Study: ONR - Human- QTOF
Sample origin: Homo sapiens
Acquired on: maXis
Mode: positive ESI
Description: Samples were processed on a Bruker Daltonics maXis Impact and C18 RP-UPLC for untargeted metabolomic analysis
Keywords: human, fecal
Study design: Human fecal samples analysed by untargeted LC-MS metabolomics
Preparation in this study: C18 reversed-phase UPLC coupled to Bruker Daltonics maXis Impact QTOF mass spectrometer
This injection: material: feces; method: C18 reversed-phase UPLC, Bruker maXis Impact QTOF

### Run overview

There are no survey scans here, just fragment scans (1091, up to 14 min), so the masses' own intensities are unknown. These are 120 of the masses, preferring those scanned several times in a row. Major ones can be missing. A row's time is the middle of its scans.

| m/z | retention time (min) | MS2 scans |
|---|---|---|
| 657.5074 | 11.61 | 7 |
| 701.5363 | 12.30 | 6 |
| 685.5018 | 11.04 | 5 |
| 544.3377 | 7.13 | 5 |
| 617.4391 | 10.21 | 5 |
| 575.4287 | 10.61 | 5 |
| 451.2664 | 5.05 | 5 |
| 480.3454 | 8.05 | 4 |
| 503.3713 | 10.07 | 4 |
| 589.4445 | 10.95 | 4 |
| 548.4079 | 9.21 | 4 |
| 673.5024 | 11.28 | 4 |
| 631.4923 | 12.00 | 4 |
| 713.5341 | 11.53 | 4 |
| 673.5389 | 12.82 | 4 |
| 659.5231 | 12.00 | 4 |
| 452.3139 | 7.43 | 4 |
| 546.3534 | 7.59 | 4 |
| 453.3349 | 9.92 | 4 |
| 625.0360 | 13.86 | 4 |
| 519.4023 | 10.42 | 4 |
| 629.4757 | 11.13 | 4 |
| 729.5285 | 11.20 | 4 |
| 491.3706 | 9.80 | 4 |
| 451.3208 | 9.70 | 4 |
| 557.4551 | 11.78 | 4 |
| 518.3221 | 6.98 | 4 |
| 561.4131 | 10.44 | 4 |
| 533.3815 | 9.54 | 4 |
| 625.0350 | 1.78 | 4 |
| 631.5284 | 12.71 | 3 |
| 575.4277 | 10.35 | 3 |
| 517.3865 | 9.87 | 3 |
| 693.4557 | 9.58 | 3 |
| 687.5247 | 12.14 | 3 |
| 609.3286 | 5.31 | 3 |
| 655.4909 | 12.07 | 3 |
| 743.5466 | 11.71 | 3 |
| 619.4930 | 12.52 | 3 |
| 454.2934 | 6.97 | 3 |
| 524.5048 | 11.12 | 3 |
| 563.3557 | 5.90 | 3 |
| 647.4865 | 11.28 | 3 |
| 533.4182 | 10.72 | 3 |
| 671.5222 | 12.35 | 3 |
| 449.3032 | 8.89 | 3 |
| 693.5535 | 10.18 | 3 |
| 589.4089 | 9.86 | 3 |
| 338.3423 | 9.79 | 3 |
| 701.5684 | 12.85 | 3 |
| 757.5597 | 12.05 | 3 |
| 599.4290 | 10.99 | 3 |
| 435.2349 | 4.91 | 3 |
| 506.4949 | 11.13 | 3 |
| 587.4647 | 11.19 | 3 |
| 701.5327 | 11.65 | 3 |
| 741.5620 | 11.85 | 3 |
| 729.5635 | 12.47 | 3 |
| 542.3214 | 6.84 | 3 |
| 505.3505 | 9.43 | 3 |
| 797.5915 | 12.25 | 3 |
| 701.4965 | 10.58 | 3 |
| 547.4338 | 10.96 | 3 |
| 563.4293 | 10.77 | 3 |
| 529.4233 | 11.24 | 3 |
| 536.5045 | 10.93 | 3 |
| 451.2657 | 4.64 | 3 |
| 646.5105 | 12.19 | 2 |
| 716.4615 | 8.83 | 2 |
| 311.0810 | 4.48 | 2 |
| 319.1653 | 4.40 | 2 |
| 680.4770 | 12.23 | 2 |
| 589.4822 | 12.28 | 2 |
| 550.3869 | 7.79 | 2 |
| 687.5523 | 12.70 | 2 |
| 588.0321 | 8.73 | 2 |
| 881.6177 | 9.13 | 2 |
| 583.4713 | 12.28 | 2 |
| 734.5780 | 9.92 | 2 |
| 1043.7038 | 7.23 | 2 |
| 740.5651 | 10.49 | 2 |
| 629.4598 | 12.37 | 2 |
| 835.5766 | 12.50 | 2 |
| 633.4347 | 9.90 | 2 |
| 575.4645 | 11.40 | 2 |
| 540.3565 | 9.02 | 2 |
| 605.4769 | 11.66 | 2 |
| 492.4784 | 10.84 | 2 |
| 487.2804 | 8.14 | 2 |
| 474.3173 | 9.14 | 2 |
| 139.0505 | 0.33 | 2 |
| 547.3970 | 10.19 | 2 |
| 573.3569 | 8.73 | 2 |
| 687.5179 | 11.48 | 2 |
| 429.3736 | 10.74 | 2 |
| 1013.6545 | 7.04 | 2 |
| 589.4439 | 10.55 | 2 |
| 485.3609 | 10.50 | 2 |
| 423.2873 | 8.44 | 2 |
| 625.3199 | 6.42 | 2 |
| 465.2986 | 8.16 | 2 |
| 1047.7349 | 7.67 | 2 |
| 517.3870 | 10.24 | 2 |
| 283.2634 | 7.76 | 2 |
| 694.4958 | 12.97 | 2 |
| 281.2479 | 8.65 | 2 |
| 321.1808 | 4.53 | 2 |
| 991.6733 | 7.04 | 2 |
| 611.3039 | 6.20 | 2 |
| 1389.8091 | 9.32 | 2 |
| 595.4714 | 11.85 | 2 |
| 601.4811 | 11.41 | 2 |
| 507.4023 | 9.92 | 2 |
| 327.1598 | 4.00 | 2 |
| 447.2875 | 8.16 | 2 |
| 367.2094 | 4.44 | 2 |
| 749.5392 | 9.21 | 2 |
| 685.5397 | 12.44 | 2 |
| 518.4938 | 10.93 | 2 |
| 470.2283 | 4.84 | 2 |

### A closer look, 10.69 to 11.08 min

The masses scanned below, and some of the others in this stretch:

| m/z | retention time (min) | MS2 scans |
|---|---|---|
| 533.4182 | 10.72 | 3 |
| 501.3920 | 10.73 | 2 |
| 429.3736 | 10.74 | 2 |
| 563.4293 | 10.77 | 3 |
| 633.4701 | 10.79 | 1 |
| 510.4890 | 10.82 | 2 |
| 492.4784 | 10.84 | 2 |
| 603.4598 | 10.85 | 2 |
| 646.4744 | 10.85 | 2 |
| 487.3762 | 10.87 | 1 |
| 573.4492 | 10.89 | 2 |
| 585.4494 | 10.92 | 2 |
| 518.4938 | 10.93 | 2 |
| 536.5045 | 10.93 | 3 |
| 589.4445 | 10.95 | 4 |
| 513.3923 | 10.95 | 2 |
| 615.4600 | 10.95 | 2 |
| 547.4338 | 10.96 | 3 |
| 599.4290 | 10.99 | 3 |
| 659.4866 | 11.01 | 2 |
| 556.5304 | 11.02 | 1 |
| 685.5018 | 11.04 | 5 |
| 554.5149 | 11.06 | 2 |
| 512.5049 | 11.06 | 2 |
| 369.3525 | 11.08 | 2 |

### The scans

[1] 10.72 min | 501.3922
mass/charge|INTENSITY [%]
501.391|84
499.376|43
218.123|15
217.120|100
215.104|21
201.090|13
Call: Best ion formula, uncertain: C30H54NaO4+. This ion alone may not settle the call. (p = 0.54).
Fragment ions:
201.090: C11H14NaO2+
215.104: C12H16NaO2+
217.120: C12H18NaO2+
501.391: C30H54NaO4+ (precursor)

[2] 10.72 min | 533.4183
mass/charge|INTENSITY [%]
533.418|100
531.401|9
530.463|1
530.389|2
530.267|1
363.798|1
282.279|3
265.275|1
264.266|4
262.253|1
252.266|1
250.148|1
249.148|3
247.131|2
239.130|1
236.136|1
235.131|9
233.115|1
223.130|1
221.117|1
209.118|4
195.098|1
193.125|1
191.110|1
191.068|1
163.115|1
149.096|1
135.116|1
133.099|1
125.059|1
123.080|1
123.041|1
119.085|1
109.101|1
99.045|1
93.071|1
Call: Small ions: 149.096 C10H13O+, 119.085 C9H11+, 109.101 C8H13+.

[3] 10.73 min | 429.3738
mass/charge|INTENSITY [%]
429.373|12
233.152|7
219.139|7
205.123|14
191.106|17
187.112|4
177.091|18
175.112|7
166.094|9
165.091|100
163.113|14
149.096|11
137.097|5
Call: Ion formula C29H49O2+; adduct and structure open. (p = 0.99).
Possible structures (probability):
Cc1c(C)c2c(c(C)c1O)C=CC(C)(CCCC(C)CCCC(C)CCCC(C)C)O2 as [M+H]+ 12%
Tocopherylquinone, CC1=C(C)C(=O)C(CCC(C)(O)CCCC(C)CCCC(C)CCCC(C)C)=C(C)C1=O as [M+H-H2O]+ 9%
Cc1c(C)c2c(c(C)c1O)CCC(C)(CCCC(C)CCCC(C)CCCC(C)(C)O)O2 as [M+H-H2O]+ 4%
13-hydroxy-alpha-tocopherol, Cc1c(C)c2c(c(C)c1O)CCC(C)(CCCC(C)CCCC(C)CCCC(C)CO)O2 as [M+H-H2O]+ 3%
other 72%
Fragment ions:
137.097: C9H13O+
149.096: C10H13O+
163.113: C11H15O+
165.091: C10H13O2+
175.112: C12H15O+
177.091: C11H13O2+
187.112: C13H15O+
191.106: C12H15O2+
205.123: C13H17O2+
219.139: C14H19O2+
429.373: C29H49O2+ (precursor)

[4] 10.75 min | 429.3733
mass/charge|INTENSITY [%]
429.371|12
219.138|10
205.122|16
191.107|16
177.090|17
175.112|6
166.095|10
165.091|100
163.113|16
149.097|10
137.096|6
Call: C29H49O2+; most likely C29H48O2 as [M+H]+. No structure assigned. (p = 0.73). Class: Prenol lipids.
Fragment ions:
137.096: C9H13O+
149.097: C10H13O+
163.113: C11H15O+
165.091: C10H13O2+
175.112: C12H15O+
177.090: C11H13O2+
191.107: C12H15O2+
205.122: C13H17O2+
219.138: C14H19O2+
429.371: C29H49O2+ (precursor)

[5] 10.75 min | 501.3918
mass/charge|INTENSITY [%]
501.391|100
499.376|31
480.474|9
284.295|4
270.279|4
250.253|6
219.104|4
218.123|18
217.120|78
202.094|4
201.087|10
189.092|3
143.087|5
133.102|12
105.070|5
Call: Best ion formula, uncertain: C30H54NaO4+. This ion alone may not settle the call. (p = 0.61).
Fragment ions:
105.070: C8H9+
133.102: C10H13+
189.092: C12H13O2+
217.120: C12H18NaO2+
501.391: C30H54NaO4+ (precursor)

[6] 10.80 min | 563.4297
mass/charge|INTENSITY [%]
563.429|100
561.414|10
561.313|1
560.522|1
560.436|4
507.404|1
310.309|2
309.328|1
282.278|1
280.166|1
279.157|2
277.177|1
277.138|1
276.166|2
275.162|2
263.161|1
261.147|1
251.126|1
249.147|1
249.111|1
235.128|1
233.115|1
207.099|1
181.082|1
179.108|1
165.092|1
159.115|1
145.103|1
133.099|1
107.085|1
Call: Small ions: 165.092 C10H13O2+, 107.085 C8H11+.

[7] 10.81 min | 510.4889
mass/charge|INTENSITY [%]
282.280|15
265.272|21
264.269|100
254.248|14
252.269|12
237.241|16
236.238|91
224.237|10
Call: ceramide; Cer 32:1;O2; C32H63NO3; [M+H]+. Sum composition; the individual chains are not resolved.
Fragment ions:
224.237: C15H30N+
236.238: C16H30N+
252.269: C17H34N+
254.248: C16H32NO+
264.269: C18H34N+
282.280: C18H36NO+

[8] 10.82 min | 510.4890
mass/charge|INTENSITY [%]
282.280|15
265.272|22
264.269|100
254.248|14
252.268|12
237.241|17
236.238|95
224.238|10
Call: Fragments are those of a ceramide. Mass fits Cer 32:1;O2, C32H63NO3, as [M+H]+.
Fragment ions:
224.238: C15H30N+
236.238: C16H30N+
252.268: C17H34N+
254.248: C16H32NO+
264.269: C18H34N+
282.280: C18H36NO+

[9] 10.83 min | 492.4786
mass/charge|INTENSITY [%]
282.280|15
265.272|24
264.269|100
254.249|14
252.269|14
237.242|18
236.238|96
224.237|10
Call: Appears at about the same time as scan 7, and the two masses fit one molecule, C32H63NO3, as [M+H]+ there and [M+H-H2O]+ here. [M+H-H2O]+ of Cer 32:1;O2, C32H63NO3 (rule-based lipid annotation).
Fragment ions:
224.237: C15H30N+
236.238: C16H30N+
252.269: C17H34N+
254.249: C16H32NO+
264.269: C18H34N+
282.280: C18H36NO+

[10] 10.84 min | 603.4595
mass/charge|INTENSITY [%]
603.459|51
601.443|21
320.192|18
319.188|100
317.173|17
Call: Best ion formula, uncertain: C35H64NaO6+. (p = 0.56).
Possible structures for C35H64O6 [M+Na]+ (probability):
Longifolicin, CCCCCCCCCCCCCCC(O)C1CCC(C(O)CCC(O)CCCCCCCC2=CC(C)OC2=O)O1 4%
Murisolin, CCCCCCCCCCCCC(O)C1CCC(C(O)CCCCCCCCCCC(O)CC2=CC(C)OC2=O)O1 4%
Corossoline, CCCCCCCCCCCCC(O)C1CCC(C(O)CCCCC(O)CCCCCCCC2=CC(C)OC2=O)O1 3%
other 89%
Fragment ions:
317.173: C17H26NaO4+
319.188: C17H28NaO4+
603.459: C35H64NaO6+ (precursor)

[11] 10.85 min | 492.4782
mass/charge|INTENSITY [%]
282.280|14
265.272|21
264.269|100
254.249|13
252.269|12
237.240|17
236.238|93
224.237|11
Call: Elutes with scan 7, and the two masses fit one molecule, C32H63NO3, as [M+H]+ there and [M+H-H2O]+ here. Cer 32:1;O2, C32H63NO3, [M+H-H2O]+; ceramide by its class-specific fragments.
Fragment ions:
224.237: C15H30N+
236.238: C16H30N+
252.269: C17H34N+
254.249: C16H32NO+
264.269: C18H34N+
282.280: C18H36NO+

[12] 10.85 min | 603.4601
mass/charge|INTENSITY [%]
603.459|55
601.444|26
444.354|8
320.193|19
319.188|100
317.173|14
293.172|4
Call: Best ion formula, uncertain: C35H64NaO6+. (p = 0.56).
Possible structures for C35H64O6 [M+Na]+ (probability):
Longifolicin, CCCCCCCCCCCCCCC(O)C1CCC(C(O)CCC(O)CCCCCCCC2=CC(C)OC2=O)O1 4%
Murisolin, CCCCCCCCCCCCC(O)C1CCC(C(O)CCCCCCCCCCC(O)CC2=CC(C)OC2=O)O1 4%
Corossoline, CCCCCCCCCCCCC(O)C1CCC(C(O)CCCCC(O)CCCCCCCC2=CC(C)OC2=O)O1 3%
other 89%
Fragment ions:
317.173: C17H26NaO4+
319.188: C17H28NaO4+
603.459: C35H64NaO6+ (precursor)

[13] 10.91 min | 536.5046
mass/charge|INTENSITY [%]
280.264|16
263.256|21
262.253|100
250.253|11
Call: Tentatively the lipid Cer 34:2;O2 (C34H65NO3, [M+H]+). (p = 0.54).
Fragment ions:
250.253: C17H32N+
262.253: C18H32N+
280.264: C18H34NO+

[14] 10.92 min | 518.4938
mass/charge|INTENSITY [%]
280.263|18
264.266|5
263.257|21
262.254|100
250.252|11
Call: Comes out with scan 13, and the two masses fit one molecule, C34H65NO3, as [M+H]+ there and [M+H-H2O]+ here. Tentatively the lipid Cer 34:2;O2 (C34H65NO3, [M+H-H2O]+). This ion alone may not settle the call. (p = 0.58).
Fragment ions:
262.254: C18H32N+
280.263: C18H34NO+

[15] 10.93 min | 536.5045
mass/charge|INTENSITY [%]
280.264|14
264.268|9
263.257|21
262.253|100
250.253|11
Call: Tentatively the lipid Cer 34:2;O2 (C34H65NO3, [M+H]+). (p = 0.54).
Fragment ions:
250.253: C17H32N+
262.253: C18H32N+
280.264: C18H34NO+

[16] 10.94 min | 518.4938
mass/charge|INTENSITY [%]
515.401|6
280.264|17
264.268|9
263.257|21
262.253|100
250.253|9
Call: Elutes with scan 13, and the two masses fit one molecule, C34H65NO3, as [M+H]+ there and [M+H-H2O]+ here. Tentatively the lipid Cer 34:2;O2 (C34H65NO3, [M+H-H2O]+). This ion alone may not settle the call. (p = 0.57).
Fragment ions:
250.253: C17H32N+
262.253: C18H32N+
280.264: C18H34NO+

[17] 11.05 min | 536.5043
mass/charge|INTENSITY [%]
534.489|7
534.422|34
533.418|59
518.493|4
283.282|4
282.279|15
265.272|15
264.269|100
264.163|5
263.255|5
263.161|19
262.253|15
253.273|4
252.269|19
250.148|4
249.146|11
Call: Cer 18:1;O2/16:1, C34H65NO3, [M+H]+; ceramide by its class-specific fragments. Double-bond positions are not determined.
Fragment ions:
252.269: C17H34N+
262.253: C18H32N+
264.269: C18H34N+
282.279: C18H36NO+
518.493: C34H64NO2+ (H2O lost)

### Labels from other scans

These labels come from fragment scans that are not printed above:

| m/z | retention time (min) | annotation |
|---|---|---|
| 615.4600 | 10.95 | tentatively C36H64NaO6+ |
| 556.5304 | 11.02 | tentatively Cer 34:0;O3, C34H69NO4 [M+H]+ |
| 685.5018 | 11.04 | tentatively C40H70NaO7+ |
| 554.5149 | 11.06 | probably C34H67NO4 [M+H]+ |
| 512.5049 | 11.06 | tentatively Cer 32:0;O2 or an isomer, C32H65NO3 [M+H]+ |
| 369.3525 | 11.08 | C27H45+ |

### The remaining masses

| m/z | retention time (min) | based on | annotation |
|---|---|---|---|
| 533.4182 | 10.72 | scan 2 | unknown |
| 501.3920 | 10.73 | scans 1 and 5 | tentatively C30H54NaO4+ |
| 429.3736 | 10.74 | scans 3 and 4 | probably C29H48O2 [M+H]+ |
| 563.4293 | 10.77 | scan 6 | unknown |
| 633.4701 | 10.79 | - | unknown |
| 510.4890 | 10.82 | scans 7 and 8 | Cer 32:1;O2, C32H63NO3 [M+H]+ |
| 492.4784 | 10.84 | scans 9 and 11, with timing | probably [M+H-H2O]+ of the molecule that gives 510.4890 (Cer 32:1;O2) |
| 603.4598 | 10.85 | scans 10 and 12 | tentatively C35H64NaO6+ |
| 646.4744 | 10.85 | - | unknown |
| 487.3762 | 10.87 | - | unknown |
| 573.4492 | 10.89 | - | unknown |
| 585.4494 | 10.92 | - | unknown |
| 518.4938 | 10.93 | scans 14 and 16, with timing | probably [M+H-H2O]+ of the molecule that gives 536.5045 (Cer 18:1;O2/16:1) |
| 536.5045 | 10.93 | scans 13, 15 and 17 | Cer 18:1;O2/16:1, C34H65NO3 [M+H]+ |
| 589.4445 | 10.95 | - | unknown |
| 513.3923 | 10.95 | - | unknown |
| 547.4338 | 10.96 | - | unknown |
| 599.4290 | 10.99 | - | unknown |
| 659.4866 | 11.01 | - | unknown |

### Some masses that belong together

- At 10.82 min, 2 masses probably come from one molecule, Cer 32:1;O2 (C32H63NO3): 510.4890 [M+H]+ and 492.4784 [M+H-H2O]+.
- At 10.93 min, 2 masses probably come from one molecule, Cer 18:1;O2/16:1 (C34H65NO3): 536.5045 [M+H]+ and 518.4938 [M+H-H2O]+.